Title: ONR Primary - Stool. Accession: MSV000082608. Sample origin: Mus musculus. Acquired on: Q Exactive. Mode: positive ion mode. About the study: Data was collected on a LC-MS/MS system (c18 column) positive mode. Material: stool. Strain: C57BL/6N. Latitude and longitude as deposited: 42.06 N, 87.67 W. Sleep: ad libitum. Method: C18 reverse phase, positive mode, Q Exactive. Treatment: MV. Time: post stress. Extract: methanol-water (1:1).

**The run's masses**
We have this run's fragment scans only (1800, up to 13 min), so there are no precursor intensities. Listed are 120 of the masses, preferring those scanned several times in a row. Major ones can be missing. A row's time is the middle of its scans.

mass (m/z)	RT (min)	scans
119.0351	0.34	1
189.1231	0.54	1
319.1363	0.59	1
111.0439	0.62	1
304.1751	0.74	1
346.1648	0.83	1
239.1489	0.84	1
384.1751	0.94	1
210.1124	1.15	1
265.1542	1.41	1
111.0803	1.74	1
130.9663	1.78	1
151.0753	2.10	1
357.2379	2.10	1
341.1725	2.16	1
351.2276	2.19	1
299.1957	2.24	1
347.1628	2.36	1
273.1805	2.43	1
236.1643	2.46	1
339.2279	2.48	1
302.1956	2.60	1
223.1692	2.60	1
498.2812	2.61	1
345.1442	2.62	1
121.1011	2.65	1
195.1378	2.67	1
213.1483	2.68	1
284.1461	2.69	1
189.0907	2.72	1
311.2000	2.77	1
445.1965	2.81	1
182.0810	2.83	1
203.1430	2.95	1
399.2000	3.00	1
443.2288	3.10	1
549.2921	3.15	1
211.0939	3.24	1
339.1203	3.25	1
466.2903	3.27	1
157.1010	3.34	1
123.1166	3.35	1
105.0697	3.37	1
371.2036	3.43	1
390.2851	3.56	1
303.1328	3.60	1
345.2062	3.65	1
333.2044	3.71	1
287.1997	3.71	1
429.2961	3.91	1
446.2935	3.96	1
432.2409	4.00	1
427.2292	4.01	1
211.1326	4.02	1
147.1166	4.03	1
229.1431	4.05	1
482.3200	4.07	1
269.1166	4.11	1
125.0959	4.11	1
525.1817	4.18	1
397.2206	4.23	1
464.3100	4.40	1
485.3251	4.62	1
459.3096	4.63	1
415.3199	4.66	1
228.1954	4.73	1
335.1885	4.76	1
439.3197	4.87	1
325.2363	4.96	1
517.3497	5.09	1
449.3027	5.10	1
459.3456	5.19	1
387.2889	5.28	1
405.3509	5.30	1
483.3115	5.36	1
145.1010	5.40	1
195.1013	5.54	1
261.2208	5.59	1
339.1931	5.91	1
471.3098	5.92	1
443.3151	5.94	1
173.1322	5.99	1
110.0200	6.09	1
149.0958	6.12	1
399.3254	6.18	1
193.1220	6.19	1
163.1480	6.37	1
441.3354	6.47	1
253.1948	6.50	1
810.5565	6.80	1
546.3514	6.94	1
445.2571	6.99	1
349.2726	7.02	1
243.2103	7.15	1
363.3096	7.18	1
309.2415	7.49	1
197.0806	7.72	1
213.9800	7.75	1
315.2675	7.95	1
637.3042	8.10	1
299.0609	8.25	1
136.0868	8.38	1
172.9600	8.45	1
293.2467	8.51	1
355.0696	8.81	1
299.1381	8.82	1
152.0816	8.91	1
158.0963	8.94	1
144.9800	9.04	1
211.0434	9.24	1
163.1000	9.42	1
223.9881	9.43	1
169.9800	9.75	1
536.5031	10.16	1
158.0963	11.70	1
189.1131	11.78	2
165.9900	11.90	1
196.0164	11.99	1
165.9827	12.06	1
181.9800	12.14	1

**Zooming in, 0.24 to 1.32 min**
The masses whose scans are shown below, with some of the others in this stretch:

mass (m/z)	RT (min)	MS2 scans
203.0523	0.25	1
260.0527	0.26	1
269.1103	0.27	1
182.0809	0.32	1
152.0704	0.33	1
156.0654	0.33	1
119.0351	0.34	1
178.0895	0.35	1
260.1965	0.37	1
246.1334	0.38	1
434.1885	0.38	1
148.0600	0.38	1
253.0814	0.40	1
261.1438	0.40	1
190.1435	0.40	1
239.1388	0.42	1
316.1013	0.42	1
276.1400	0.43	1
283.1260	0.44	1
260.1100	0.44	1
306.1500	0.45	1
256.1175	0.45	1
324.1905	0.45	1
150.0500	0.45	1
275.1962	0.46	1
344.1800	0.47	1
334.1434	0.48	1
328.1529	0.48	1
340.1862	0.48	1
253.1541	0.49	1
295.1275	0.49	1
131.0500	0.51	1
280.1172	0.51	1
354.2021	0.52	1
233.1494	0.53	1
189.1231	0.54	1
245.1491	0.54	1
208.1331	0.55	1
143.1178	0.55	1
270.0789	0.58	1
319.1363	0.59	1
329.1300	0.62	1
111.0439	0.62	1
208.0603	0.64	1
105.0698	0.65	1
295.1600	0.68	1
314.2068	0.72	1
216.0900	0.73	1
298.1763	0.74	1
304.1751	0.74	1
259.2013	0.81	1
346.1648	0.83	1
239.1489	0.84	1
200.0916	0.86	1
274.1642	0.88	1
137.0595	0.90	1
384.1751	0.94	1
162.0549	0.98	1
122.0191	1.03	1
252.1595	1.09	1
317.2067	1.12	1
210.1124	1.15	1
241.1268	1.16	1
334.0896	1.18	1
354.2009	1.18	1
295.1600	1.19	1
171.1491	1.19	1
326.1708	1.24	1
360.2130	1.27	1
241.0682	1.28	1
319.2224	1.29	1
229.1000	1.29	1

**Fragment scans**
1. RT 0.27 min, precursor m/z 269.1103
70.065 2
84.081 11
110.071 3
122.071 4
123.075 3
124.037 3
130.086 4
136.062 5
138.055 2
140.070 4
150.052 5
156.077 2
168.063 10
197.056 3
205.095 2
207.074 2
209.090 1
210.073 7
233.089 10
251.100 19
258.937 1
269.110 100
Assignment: Ion formula C10H18N2NaO5+; adduct and structure open. This ion alone may not settle the call.
Annotated peaks:
  269.110 = precursor
  251.100 = C10H16N2NaO4+ loss of H2O
  210.073 = C8H13NNaO4+ loss of C2H5NO
  209.090 = C8H14N2NaO3+ loss of C2H4O2
  207.074 = C8H12N2NaO3+ loss of C2H6O2
  205.095 = C9H14N2NaO2+ loss of CH2O2 + H2O
  168.063 = C6H11NNaO3+ loss of C4H7NO2
  150.052 = C6H9NNaO2+ loss of C4H9NO3
  140.070 = C7H10NO2+ loss of C3H8NNaO3
  138.055 = C7H8NO2+
  130.086 = C6H12NO2+ loss of C4H6NNaO3
  124.037 = C4H7NNaO2+ loss of C6H11NO3
  84.081 = C5H10N+ loss of C5H8NNaO5
  70.065 = C4H8N+ loss of C6H10NNaO5

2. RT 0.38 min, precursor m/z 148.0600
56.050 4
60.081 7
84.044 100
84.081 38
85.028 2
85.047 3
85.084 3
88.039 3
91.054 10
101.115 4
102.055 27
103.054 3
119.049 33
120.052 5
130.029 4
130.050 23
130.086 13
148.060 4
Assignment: Ion formula C5H10NO4+; adduct and structure open. Class: Carboxylic acids and derivatives.
Annotated peaks:
  148.060 = precursor
  130.050 = C5H8NO3+ loss of H2O
  102.055 = C4H8NO2+ loss of CH2O2
  84.044 = C4H6NO+ loss of CH2O2 + H2O
  60.081 = C3H10N+ loss of C2O4
  56.050 = C3H6N+ loss of C2H4O4

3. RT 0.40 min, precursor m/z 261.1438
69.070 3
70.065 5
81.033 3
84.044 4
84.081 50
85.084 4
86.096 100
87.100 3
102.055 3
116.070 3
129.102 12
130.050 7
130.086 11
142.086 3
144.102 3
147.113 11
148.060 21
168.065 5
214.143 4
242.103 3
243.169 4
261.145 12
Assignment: Level 3: C11H20N2O5 | [M+H]+ | Leu-Glu or isomer | CC(C)CC(N)C(=O)NC(CCC(=O)O)C(=O)O.
Annotated peaks:
  261.145 = precursor
  148.060 = C5H10NO4+ loss of C6H11NO
  147.113 = C6H15N2O2+ loss of C5H6O3
  130.086 = C6H12NO2+ loss of C5H9NO3
  130.050 = C5H8NO3+ loss of C6H13NO2
  129.102 = C6H13N2O+ loss of C5H8O4
  116.070 = C5H10NO2+ loss of C6H11NO3
  102.055 = C4H8NO2+ loss of C7H13NO3
  86.096 = C5H12N+ loss of C6H9NO5
  84.081 = C5H10N+ loss of C6H11NO5
  84.044 = C4H6NO+ loss of C7H15NO4
  70.065 = C4H8N+ loss of C7H13NO5
  69.070 = C5H9+ loss of C6H12N2O5

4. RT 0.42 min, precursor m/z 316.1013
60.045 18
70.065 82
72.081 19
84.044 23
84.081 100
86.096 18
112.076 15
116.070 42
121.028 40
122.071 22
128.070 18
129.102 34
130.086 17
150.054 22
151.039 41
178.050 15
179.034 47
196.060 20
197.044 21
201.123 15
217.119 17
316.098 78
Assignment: [M+Na]+ of C11H19NO8; a weak lead is N-Acetylmuramic Acid, CC(=O)NC1C(O)OC(CO)C(O)C1OC(C)C(=O)O or something close to it.
Ranked candidates for C11H19NO8 [M+Na]+:
  N-Acetylmuramic Acid, CC(=O)NC1C(O)OC(CO)C(O)C1OC(C)C(=O)O 52%
  not listed 48%
Annotated peaks:
  316.098 = precursor
  197.044 = C9H9O5+
  196.060 = C9H10NO4+
  179.034 = C9H7O4+
  178.050 = C9H8NO3+
  151.039 = C8H7O3+
  150.054 = C8H8NO2+
  130.086 = C6H12NO2+ loss of C5H7NaO6
  128.070 = C6H10NO2+ loss of C5H9NaO6
  121.028 = C7H5O2+
  116.070 = C5H10NO2+
  112.076 = C6H10NO+
  86.096 = C5H12N+
  84.081 = C5H10N+
  84.044 = C4H6NO+
  72.081 = C4H10N+
  70.065 = C4H8N+
  60.045 = C2H6NO+

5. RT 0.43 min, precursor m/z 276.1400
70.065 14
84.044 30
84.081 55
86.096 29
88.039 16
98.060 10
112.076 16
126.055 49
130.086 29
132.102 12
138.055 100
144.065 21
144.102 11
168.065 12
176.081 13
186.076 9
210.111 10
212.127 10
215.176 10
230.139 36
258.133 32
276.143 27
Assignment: Small ions: 112.076 C6H10NO+, 98.060 C5H8NO+, 86.096 C5H12N+, 84.081 C5H10N+, 84.044 C4H6NO+, 70.065 C4H8N+. Commonly read as 86.096 (leucine or isoleucine immonium), 84.081 (lysine or pipecolate immonium), 84.044 (glutamate or glutamine fragment), though other structures fit. Formula: undetermined. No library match.

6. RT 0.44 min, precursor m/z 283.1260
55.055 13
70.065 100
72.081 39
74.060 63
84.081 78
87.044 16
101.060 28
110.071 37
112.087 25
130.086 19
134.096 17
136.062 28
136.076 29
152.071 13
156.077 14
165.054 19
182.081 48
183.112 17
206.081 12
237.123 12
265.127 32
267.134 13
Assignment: Appears at about the same time as scan 3, and the two masses fit one molecule, C11H20N2O5, as [M+H]+ there and [M+Na]+ here. From this scan alone: Small ions: 136.062 C5H6N5+, 130.086 C6H12NO2+, 112.087 C5H10N3+, 110.071 C5H8N3+, 101.060 C5H9O2+, 87.044 C4H7O2+, 84.081 C5H10N+, 74.060 C3H8NO+, 72.081 C4H10N+, 70.065 C4H8N+, 55.055 C4H7+. Commonly read as 136.062 (protonated adenine), 110.071 (histidine immonium), 84.081 (lysine or pipecolate immonium), though other structures fit. Formula: undetermined. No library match.

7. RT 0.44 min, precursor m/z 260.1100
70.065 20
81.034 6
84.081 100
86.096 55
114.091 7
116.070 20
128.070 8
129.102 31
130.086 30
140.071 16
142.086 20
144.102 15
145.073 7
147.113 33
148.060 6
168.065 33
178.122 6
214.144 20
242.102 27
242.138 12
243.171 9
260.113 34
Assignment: Best ion formula, uncertain: C11H18NO6+.
Annotated peaks:
  260.113 = precursor
  242.102 = C11H16NO5+ loss of H2O
  168.065 = C8H10NO3+ loss of C3H8O3
  148.060 = C5H10NO4+ loss of C6H8O2
  144.102 = C7H14NO2+ loss of C4H4O4
  142.086 = C7H12NO2+ loss of C4H6O4
  140.071 = C7H10NO2+ loss of C4H8O4
  130.086 = C6H12NO2+ loss of C5H6O4
  128.070 = C6H10NO2+ loss of C5H8O4
  116.070 = C5H10NO2+ loss of C6H8O4
  114.091 = C6H12NO+ loss of C5H6O5
  86.096 = C5H12N+ loss of C6H6O6
  84.081 = C5H10N+ loss of C6H8O6
  81.034 = C5H5O+ loss of C6H13NO5
  70.065 = C4H8N+ loss of C7H10O6

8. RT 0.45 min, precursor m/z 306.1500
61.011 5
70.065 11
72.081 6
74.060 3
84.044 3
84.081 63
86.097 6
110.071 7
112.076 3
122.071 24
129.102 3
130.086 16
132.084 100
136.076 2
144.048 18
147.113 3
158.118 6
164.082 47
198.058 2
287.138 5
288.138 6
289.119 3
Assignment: Small ions: 158.118 C8H16NO2+, 130.086 C6H12NO2+, 110.071 C5H8N3+, 86.097 C5H12N+, 84.081 C5H10N+, 72.081 C4H10N+, 70.065 C4H8N+. Commonly read as 84.081 (lysine or pipecolate immonium), though other structures fit. Formula: undetermined. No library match.

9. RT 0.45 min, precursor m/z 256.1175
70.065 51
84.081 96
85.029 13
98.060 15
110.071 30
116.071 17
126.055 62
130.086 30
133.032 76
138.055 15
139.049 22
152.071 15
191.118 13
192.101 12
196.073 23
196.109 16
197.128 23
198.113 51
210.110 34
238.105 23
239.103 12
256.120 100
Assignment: Neutral losses: CH2O2 + H2O to 192.101. Small ions: 152.071 C8H10NO2+, 138.055 C7H8NO2+, 130.086 C6H12NO2+, 126.055 C6H8NO2+, 116.071 C5H10NO2+, 110.071 C5H8N3+, 98.060 C5H8NO+, 85.029 C4H5O2+, 84.081 C5H10N+, 70.065 C4H8N+. Commonly read as 110.071 (histidine immonium), 84.081 (lysine or pipecolate immonium), 70.065 (proline immonium), though other structures fit. Formula: undetermined. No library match.

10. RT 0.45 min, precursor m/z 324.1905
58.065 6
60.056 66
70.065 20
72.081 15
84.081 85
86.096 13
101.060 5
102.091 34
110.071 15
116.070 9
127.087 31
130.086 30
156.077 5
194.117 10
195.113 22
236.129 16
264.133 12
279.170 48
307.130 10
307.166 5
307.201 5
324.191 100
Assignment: Best ion formula, uncertain: C16H26N3O4+.
Annotated peaks:
  324.191 = precursor
  279.170 = C15H23N2O3+ loss of CH3NO
  264.133 = C13H18N3O3+ loss of C3H8O
  236.129 = C13H18NO3+ loss of C3H8N2O
  195.113 = C10H15N2O2+ loss of C6H11NO2
  194.117 = C11H16NO2+ loss of C5H10N2O2
  156.077 = C6H10N3O2+ loss of C10H16O2
  130.086 = C6H12NO2+ loss of C10H14N2O2
  127.087 = C6H11N2O+ loss of C10H15NO3
  116.070 = C5H10NO2+
  110.071 = C5H8N3+
  102.091 = C5H12NO+
  101.060 = C5H9O2+
  86.096 = C5H12N+
  84.081 = C5H10N+
  72.081 = C4H10N+
  70.065 = C4H8N+
  58.065 = C3H8N+

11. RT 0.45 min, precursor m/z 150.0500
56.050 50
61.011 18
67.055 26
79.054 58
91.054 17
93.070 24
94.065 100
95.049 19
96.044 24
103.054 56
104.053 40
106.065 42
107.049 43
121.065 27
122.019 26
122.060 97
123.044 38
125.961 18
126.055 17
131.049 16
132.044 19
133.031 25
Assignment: Neutral losses: C2H4 to 122.019. Small ions: 103.054 C8H7+, 91.054 C7H7+, 79.054 C6H7+. Commonly read as 91.054 (benzyl or tropylium), though other structures fit. Formula: undetermined. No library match.

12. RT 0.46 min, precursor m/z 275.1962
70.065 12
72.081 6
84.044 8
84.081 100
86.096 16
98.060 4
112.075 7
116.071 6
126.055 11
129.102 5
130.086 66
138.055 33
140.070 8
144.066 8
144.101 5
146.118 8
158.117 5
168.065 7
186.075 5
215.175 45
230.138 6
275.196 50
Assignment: Ion C13H27N2O4+, likely [M+H]+ of C13H26N2O4; structure open. Class: Carboxylic acids and derivatives.
Annotated peaks:
  275.196 = precursor
  230.138 = C11H20NO4+ loss of C2H7N
  215.175 = C11H23N2O2+ loss of C2H4O2
  158.117 = C8H16NO2+ loss of C5H11NO2
  146.118 = C7H16NO2+ loss of C6H11NO2
  144.101 = C7H14NO2+ loss of C6H13NO2
  144.066 = C6H10NO3+ loss of C7H17NO
  140.070 = C7H10NO2+
  138.055 = C7H8NO2+
  130.086 = C6H12NO2+ loss of C7H15NO2
  129.102 = C6H13N2O+ loss of C7H14O3
  126.055 = C6H8NO2+
  116.071 = C5H10NO2+ loss of C8H17NO2
  112.075 = C6H10NO+ loss of C7H17NO3
  98.060 = C5H8NO+ loss of C8H19NO3
  86.096 = C5H12N+ loss of C8H15NO4
  84.081 = C5H10N+ loss of C8H17NO4
  84.044 = C4H6NO+ loss of C9H21NO3
  72.081 = C4H10N+
  70.065 = C4H8N+

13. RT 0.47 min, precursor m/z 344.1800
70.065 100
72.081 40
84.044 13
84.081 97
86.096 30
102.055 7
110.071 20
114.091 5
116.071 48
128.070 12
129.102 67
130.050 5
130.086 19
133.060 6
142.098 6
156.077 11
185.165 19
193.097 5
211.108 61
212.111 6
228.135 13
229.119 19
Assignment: Ion C15H26N3O6+, likely [M+H]+ of C15H25N3O6; structure open.
Annotated peaks:
  229.119 = C10H17N2O4+ loss of C5H9NO2
  228.135 = C10H18N3O3+ loss of C5H8O3
  211.108 = C10H15N2O3+ loss of C5H11NO3
  193.097 = C10H13N2O2+ loss of C5H13NO4
  185.165 = C10H21N2O+ loss of C5H5NO5
  156.077 = C6H10N3O2+ loss of C9H16O4
  142.098 = C6H12N3O+
  133.060 = C4H9N2O3+
  130.086 = C6H12NO2+
  130.050 = C5H8NO3+
  129.102 = C6H13N2O+
  128.070 = C6H10NO2+
  116.071 = C5H10NO2+
  114.091 = C6H12NO+
  110.071 = C5H8N3+
  102.055 = C4H8NO2+
  86.096 = C5H12N+
  84.081 = C5H10N+
  84.044 = C4H6NO+
  72.081 = C4H10N+
  70.065 = C4H8N+

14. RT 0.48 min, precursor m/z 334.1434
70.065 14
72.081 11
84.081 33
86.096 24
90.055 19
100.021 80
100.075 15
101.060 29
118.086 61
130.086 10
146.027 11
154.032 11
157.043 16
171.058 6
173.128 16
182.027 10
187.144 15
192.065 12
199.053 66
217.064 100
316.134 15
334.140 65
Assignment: Small ions: 173.128 C8H17N2O2+, 130.086 C6H12NO2+, 118.086 C5H12NO2+, 101.060 C5H9O2+, 90.055 C3H8NO2+, 86.096 C5H12N+, 84.081 C5H10N+, 72.081 C4H10N+, 70.065 C4H8N+. Commonly read as 86.096 (leucine or isoleucine immonium), 84.081 (lysine or pipecolate immonium), though other structures fit. Formula: undetermined. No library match.

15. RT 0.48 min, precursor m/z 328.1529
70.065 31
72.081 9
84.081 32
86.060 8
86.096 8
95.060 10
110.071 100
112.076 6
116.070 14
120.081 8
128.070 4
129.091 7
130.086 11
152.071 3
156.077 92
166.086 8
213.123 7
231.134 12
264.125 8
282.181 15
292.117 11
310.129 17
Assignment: Small ions: 156.077 C6H10N3O2+, 130.086 C6H12NO2+, 129.091 C7H13O2+, 120.081 C8H10N+, 116.070 C5H10NO2+, 112.076 C6H10NO+, 110.071 C5H8N3+, 95.060 C5H7N2+, 86.096 C5H12N+, 86.060 C4H8NO+, 84.081 C5H10N+, 72.081 C4H10N+, 70.065 C4H8N+. Commonly read as 110.071 (histidine immonium), 84.081 (lysine or pipecolate immonium), 70.065 (proline immonium), though other structures fit. Formula candidates: C11H26N3O6S+ 0.27. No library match.

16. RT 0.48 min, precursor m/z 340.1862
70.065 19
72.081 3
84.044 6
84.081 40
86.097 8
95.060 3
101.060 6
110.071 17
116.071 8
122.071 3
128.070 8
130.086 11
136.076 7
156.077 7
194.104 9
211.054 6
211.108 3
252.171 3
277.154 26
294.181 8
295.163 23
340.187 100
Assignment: Best ion formula, uncertain: C16H26N3O5+.
Annotated peaks:
  340.187 = precursor
  294.181 = C15H24N3O3+ loss of CH2O2
  277.154 = C15H21N2O3+ loss of CH5NO2
  252.171 = C13H22N3O2+ loss of C3H4O3
  211.108 = C10H15N2O3+ loss of C6H11NO2
  156.077 = C6H10N3O2+ loss of C10H16O3
  136.076 = C8H10NO+
  130.086 = C6H12NO2+
  128.070 = C6H10NO2+
  122.071 = C6H8N3+
  116.071 = C5H10NO2+
  110.071 = C5H8N3+
  101.060 = C5H9O2+
  95.060 = C5H7N2+
  86.097 = C5H12N+
  84.081 = C5H10N+
  84.044 = C4H6NO+
  72.081 = C4H10N+
  70.065 = C4H8N+

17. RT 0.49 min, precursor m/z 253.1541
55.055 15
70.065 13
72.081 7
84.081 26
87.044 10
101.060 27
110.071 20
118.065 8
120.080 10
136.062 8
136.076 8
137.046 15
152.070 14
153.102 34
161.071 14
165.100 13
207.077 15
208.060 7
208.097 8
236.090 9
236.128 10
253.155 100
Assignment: Best ion formula, uncertain: C13H21N2O3+.
Ranked candidates for C13H20N2O3 [M+H]+:
  NCCCCNC(Cc1ccc(O)cc1)C(=O)O 19%
  not listed 81%
Annotated peaks:
  253.155 = precursor
  236.128 = C13H18NO3+ loss of NH3
  208.097 = C11H14NO3+ loss of C2H7N
  153.102 = C8H13N2O+ loss of C5H8O2
  152.070 = C8H10NO2+ loss of C5H11NO
  136.076 = C8H10NO+ loss of C5H11NO2
  136.062 = C7H8N2O+•
  120.080 = C8H10N+ loss of C5H11NO3
  118.065 = C8H8N+ loss of C5H13NO3
  101.060 = C5H9O2+ loss of C8H12N2O
  87.044 = C4H7O2+ loss of C9H14N2O
  84.081 = C5H10N+ loss of C8H11NO3
  72.081 = C4H10N+ loss of C9H11NO3
  70.065 = C4H8N+ loss of C9H13NO3
  55.055 = C4H7+ loss of C9H14N2O3

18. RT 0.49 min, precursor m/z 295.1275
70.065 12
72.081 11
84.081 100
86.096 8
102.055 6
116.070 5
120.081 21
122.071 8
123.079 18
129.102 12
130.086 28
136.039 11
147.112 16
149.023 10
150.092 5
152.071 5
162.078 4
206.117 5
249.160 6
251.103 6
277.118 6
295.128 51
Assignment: Ion C14H19N2O5+, likely [M+H]+ of C14H18N2O5; structure open.
Ranked candidates for C14H18N2O5 [M+H]+:
  2-[(5-amino-1-carboxypentyl)carbamoyl]benzoic acid, NCCCCC(NC(=O)c1ccccc1C(=O)O)C(=O)O 33%
  2-[[(5S)-5-amino-5-carboxypentyl]carbamoyl]benzoic acid, NC(CCCCNC(=O)c1ccccc1C(=O)O)C(=O)O 8%
  not listed 59%
Annotated peaks:
  295.128 = precursor
  277.118 = C14H17N2O4+ loss of H2O
  251.103 = C12H15N2O4+ loss of C2H4O
  206.117 = C12H16NO2+ loss of C2H3NO3
  152.071 = C8H10NO2+ loss of C6H9NO3
  150.092 = C9H12NO+ loss of C5H7NO4
  149.023 = C8H5O3+ loss of C6H14N2O2
  147.112 = C6H15N2O2+ loss of C8H4O3
  136.039 = C7H6NO2+ loss of C7H13NO3
  130.086 = C6H12NO2+ loss of C8H7NO3
  129.102 = C6H13N2O+ loss of C8H6O4
  120.081 = C8H10N+ loss of C6H9NO5
  116.070 = C5H10NO2+ loss of C9H9NO3
  102.055 = C4H8NO2+ loss of C10H11NO3
  86.096 = C5H12N+
  84.081 = C5H10N+
  72.081 = C4H10N+
  70.065 = C4H8N+

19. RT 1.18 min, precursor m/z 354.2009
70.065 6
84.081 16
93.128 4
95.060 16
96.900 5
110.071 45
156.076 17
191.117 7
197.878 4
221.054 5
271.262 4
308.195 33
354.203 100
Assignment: Ion C17H28N3O5+, likely [M+H]+ of C17H27N3O5; structure open.
Ranked candidates for C17H27N3O5 [M+H]+:
  O=C(O)CCCCCCCCCC(=O)NC(Cc1cnc[nH]1)C(=O)O (in silico) 19%
  not listed 81%
Annotated peaks:
  354.203 = precursor
  191.117 = C11H15N2O+ loss of C6H13NO4
  156.076 = C6H10N3O2+ loss of C11H18O3
  110.071 = C5H8N3+
  95.060 = C5H7N2+
  84.081 = C5H10N+
  70.065 = C4H8N+

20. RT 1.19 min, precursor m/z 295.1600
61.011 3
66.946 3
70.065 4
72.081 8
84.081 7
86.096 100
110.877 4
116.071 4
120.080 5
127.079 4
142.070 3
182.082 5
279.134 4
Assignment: Small ions: 86.096 C5H12N+, 84.081 C5H10N+, 72.081 C4H10N+. Commonly read as 86.096 (leucine or isoleucine immonium), though other structures fit. Formula candidates: C10H23N4O6+ 0.11. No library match.

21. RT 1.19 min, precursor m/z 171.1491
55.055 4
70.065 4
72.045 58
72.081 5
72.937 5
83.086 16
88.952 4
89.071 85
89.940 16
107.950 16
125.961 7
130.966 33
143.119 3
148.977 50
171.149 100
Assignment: [M+H]+ of C9H18N2O; best candidate, uncertain: 3-Cyclohexyl-1,1-dimethylurea, CN(C)C(=O)NC1CCCCC1.
Ranked candidates for C9H18N2O [M+H]+:
  3-Cyclohexyl-1,1-dimethylurea, CN(C)C(=O)NC1CCCCC1 59%
  not listed 41%
Annotated peaks:
  171.149 = precursor
  89.071 = C3H9N2O+ loss of C6H10
  83.086 = C6H11+ loss of C3H8N2O
  72.081 = C4H10N+ loss of C5H9NO
  72.045 = C3H6NO+ loss of C6H13N
  70.065 = C4H8N+ loss of C5H11NO
  55.055 = C4H7+ loss of C5H12N2O

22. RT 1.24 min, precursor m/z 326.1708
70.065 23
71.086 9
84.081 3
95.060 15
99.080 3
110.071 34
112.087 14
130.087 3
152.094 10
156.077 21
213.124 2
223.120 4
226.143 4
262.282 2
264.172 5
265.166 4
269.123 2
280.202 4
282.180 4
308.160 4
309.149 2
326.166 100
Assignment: Neutral losses: H2O to 308.160, CO2 to 282.180. Formula candidates: C15H24N3O5+ 0.88. Top candidate: [M+H]+ of C15H23N3O5. Under C15H24N3O5+: assigned ions: 308.160 C15H22N3O4+, 282.180 C14H24N3O3+, 226.143 C12H20NO3+, 156.077 C6H10N3O2+, 130.087 C6H12NO2+, 112.087 C5H10N3+, 110.071 C5H8N3+, 99.080 C6H11O+, 95.060 C5H7N2+, 84.081 C5H10N+, 71.086 C5H11+, 70.065 C4H8N+. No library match.

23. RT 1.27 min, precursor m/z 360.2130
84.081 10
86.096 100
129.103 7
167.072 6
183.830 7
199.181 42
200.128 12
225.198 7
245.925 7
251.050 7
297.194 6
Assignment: Ion C16H30N3O6+, likely [M+H]+ of C16H29N3O6; structure open.
Ranked candidates for C16H29N3O6 [M+H]+:
  Leu-Leu-Asp, CC(C)CC(N)C(=O)NC(CC(C)C)C(=O)NC(CC(=O)O)C(=O)O 16%
  not listed 84%
Annotated peaks:
  200.128 = C10H18NO3+ loss of C6H12N2O3
  199.181 = C11H23N2O+ loss of C5H7NO5
  129.103 = C6H13N2O+
  86.096 = C5H12N+
  84.081 = C5H10N+

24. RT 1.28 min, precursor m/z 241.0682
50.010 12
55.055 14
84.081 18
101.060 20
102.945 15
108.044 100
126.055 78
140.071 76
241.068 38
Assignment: Small ions: 108.044 C6H6NO+, 101.060 C5H9O2+, 55.055 C4H7+. Formula: undetermined. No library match.

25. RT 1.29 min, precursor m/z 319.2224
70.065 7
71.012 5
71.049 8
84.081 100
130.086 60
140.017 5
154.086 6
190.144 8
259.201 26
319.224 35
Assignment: Ion C15H31N2O5+, likely [M+H]+ of C15H30N2O5; structure open. Class: Carboxylic acids and derivatives.
Ranked candidates for C15H30N2O5 [M+H]+:
  Pegvaliase, COCCOCCCCCC(=O)NCCCCC(N)C(=O)O 35%
  not listed 65%
Annotated peaks:
  319.224 = precursor
  259.201 = C13H27N2O3+ loss of C2H4O2
  190.144 = C9H20NO3+ loss of C6H11NO2
  154.086 = C8H12NO2+
  130.086 = C6H12NO2+ loss of C9H19NO3
  84.081 = C5H10N+
  71.049 = C4H7O+
  71.012 = C3H3O2+
  70.065 = C4H8N+

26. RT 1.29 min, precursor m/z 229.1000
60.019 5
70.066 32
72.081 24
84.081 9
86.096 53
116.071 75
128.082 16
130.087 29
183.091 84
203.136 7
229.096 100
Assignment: Small ions: 130.087 C6H12NO2+, 116.071 C5H10NO2+, 86.096 C5H12N+, 84.081 C5H10N+, 72.081 C4H10N+, 70.066 C4H8N+. Commonly read as 86.096 (leucine or isoleucine immonium), 70.066 (proline immonium), though other structures fit. Formula: undetermined. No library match.

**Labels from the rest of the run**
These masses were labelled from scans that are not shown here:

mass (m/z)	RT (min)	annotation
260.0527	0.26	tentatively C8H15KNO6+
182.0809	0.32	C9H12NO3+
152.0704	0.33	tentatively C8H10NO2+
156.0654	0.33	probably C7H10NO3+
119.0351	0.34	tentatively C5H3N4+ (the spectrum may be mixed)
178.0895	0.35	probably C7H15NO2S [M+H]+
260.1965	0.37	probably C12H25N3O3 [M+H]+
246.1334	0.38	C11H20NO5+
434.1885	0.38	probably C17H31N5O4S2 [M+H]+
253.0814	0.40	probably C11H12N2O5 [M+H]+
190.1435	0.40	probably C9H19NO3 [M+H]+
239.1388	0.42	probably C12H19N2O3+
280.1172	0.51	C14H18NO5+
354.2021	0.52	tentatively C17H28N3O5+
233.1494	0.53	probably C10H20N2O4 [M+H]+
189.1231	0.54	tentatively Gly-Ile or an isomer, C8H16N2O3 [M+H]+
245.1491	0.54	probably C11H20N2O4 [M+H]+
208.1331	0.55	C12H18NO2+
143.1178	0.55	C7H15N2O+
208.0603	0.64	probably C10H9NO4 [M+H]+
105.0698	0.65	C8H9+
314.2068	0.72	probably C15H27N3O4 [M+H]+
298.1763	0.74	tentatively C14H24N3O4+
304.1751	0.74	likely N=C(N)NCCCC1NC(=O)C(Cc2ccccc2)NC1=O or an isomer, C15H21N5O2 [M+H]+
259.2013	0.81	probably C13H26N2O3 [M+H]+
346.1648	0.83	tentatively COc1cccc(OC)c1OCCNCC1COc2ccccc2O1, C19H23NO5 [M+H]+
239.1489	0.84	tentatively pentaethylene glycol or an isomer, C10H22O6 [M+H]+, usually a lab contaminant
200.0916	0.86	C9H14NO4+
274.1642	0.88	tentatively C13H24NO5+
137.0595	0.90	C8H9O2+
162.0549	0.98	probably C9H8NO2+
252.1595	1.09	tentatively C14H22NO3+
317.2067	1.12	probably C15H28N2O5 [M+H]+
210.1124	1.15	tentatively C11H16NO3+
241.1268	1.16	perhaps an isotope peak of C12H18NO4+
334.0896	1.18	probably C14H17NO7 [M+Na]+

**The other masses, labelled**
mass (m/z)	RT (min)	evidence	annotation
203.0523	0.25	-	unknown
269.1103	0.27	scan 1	probably C10H18N2NaO5+
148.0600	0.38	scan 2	C5H10NO4+
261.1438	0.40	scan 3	tentatively Leu-Glu or an isomer, C11H20N2O5 [M+H]+
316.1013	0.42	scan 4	tentatively N-Acetylmuramic Acid or an isomer, C11H19NO8 [M+Na]+
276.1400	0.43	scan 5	unknown
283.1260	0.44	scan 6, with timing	probably [M+Na]+ of the molecule that gives 261.1438 (tentatively Leu-Glu or an isomer)
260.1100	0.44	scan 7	tentatively C11H18NO6+
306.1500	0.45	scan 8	unknown
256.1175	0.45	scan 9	unknown
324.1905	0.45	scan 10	tentatively C16H26N3O4+
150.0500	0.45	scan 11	unknown
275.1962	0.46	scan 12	probably C13H26N2O4 [M+H]+
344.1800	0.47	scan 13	probably C15H25N3O6 [M+H]+
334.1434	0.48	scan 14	unknown
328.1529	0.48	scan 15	unknown
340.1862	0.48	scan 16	tentatively C16H26N3O5+
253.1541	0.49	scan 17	tentatively C13H21N2O3+
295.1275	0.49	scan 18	probably C14H18N2O5 [M+H]+
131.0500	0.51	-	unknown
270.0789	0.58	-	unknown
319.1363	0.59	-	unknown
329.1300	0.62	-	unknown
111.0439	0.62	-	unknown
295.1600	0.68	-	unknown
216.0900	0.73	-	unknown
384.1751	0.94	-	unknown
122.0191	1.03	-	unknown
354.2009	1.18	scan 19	probably C17H27N3O5 [M+H]+
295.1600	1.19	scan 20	unknown
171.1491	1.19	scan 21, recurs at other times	tentatively 3-Cyclohexyl-1,1-dimethylurea, C9H18N2O [M+H]+ (perhaps background, or a peak's tail)
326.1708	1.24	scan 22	unknown
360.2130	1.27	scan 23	probably C16H29N3O6 [M+H]+
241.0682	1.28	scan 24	unknown
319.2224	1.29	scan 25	probably C15H30N2O5 [M+H]+
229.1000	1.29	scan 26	unknown

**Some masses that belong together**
- At 0.40 min, 2 masses probably come from one molecule, tentatively Leu-Glu or an isomer (C11H20N2O5): 261.1438 [M+H]+ and 283.1260 [M+Na]+.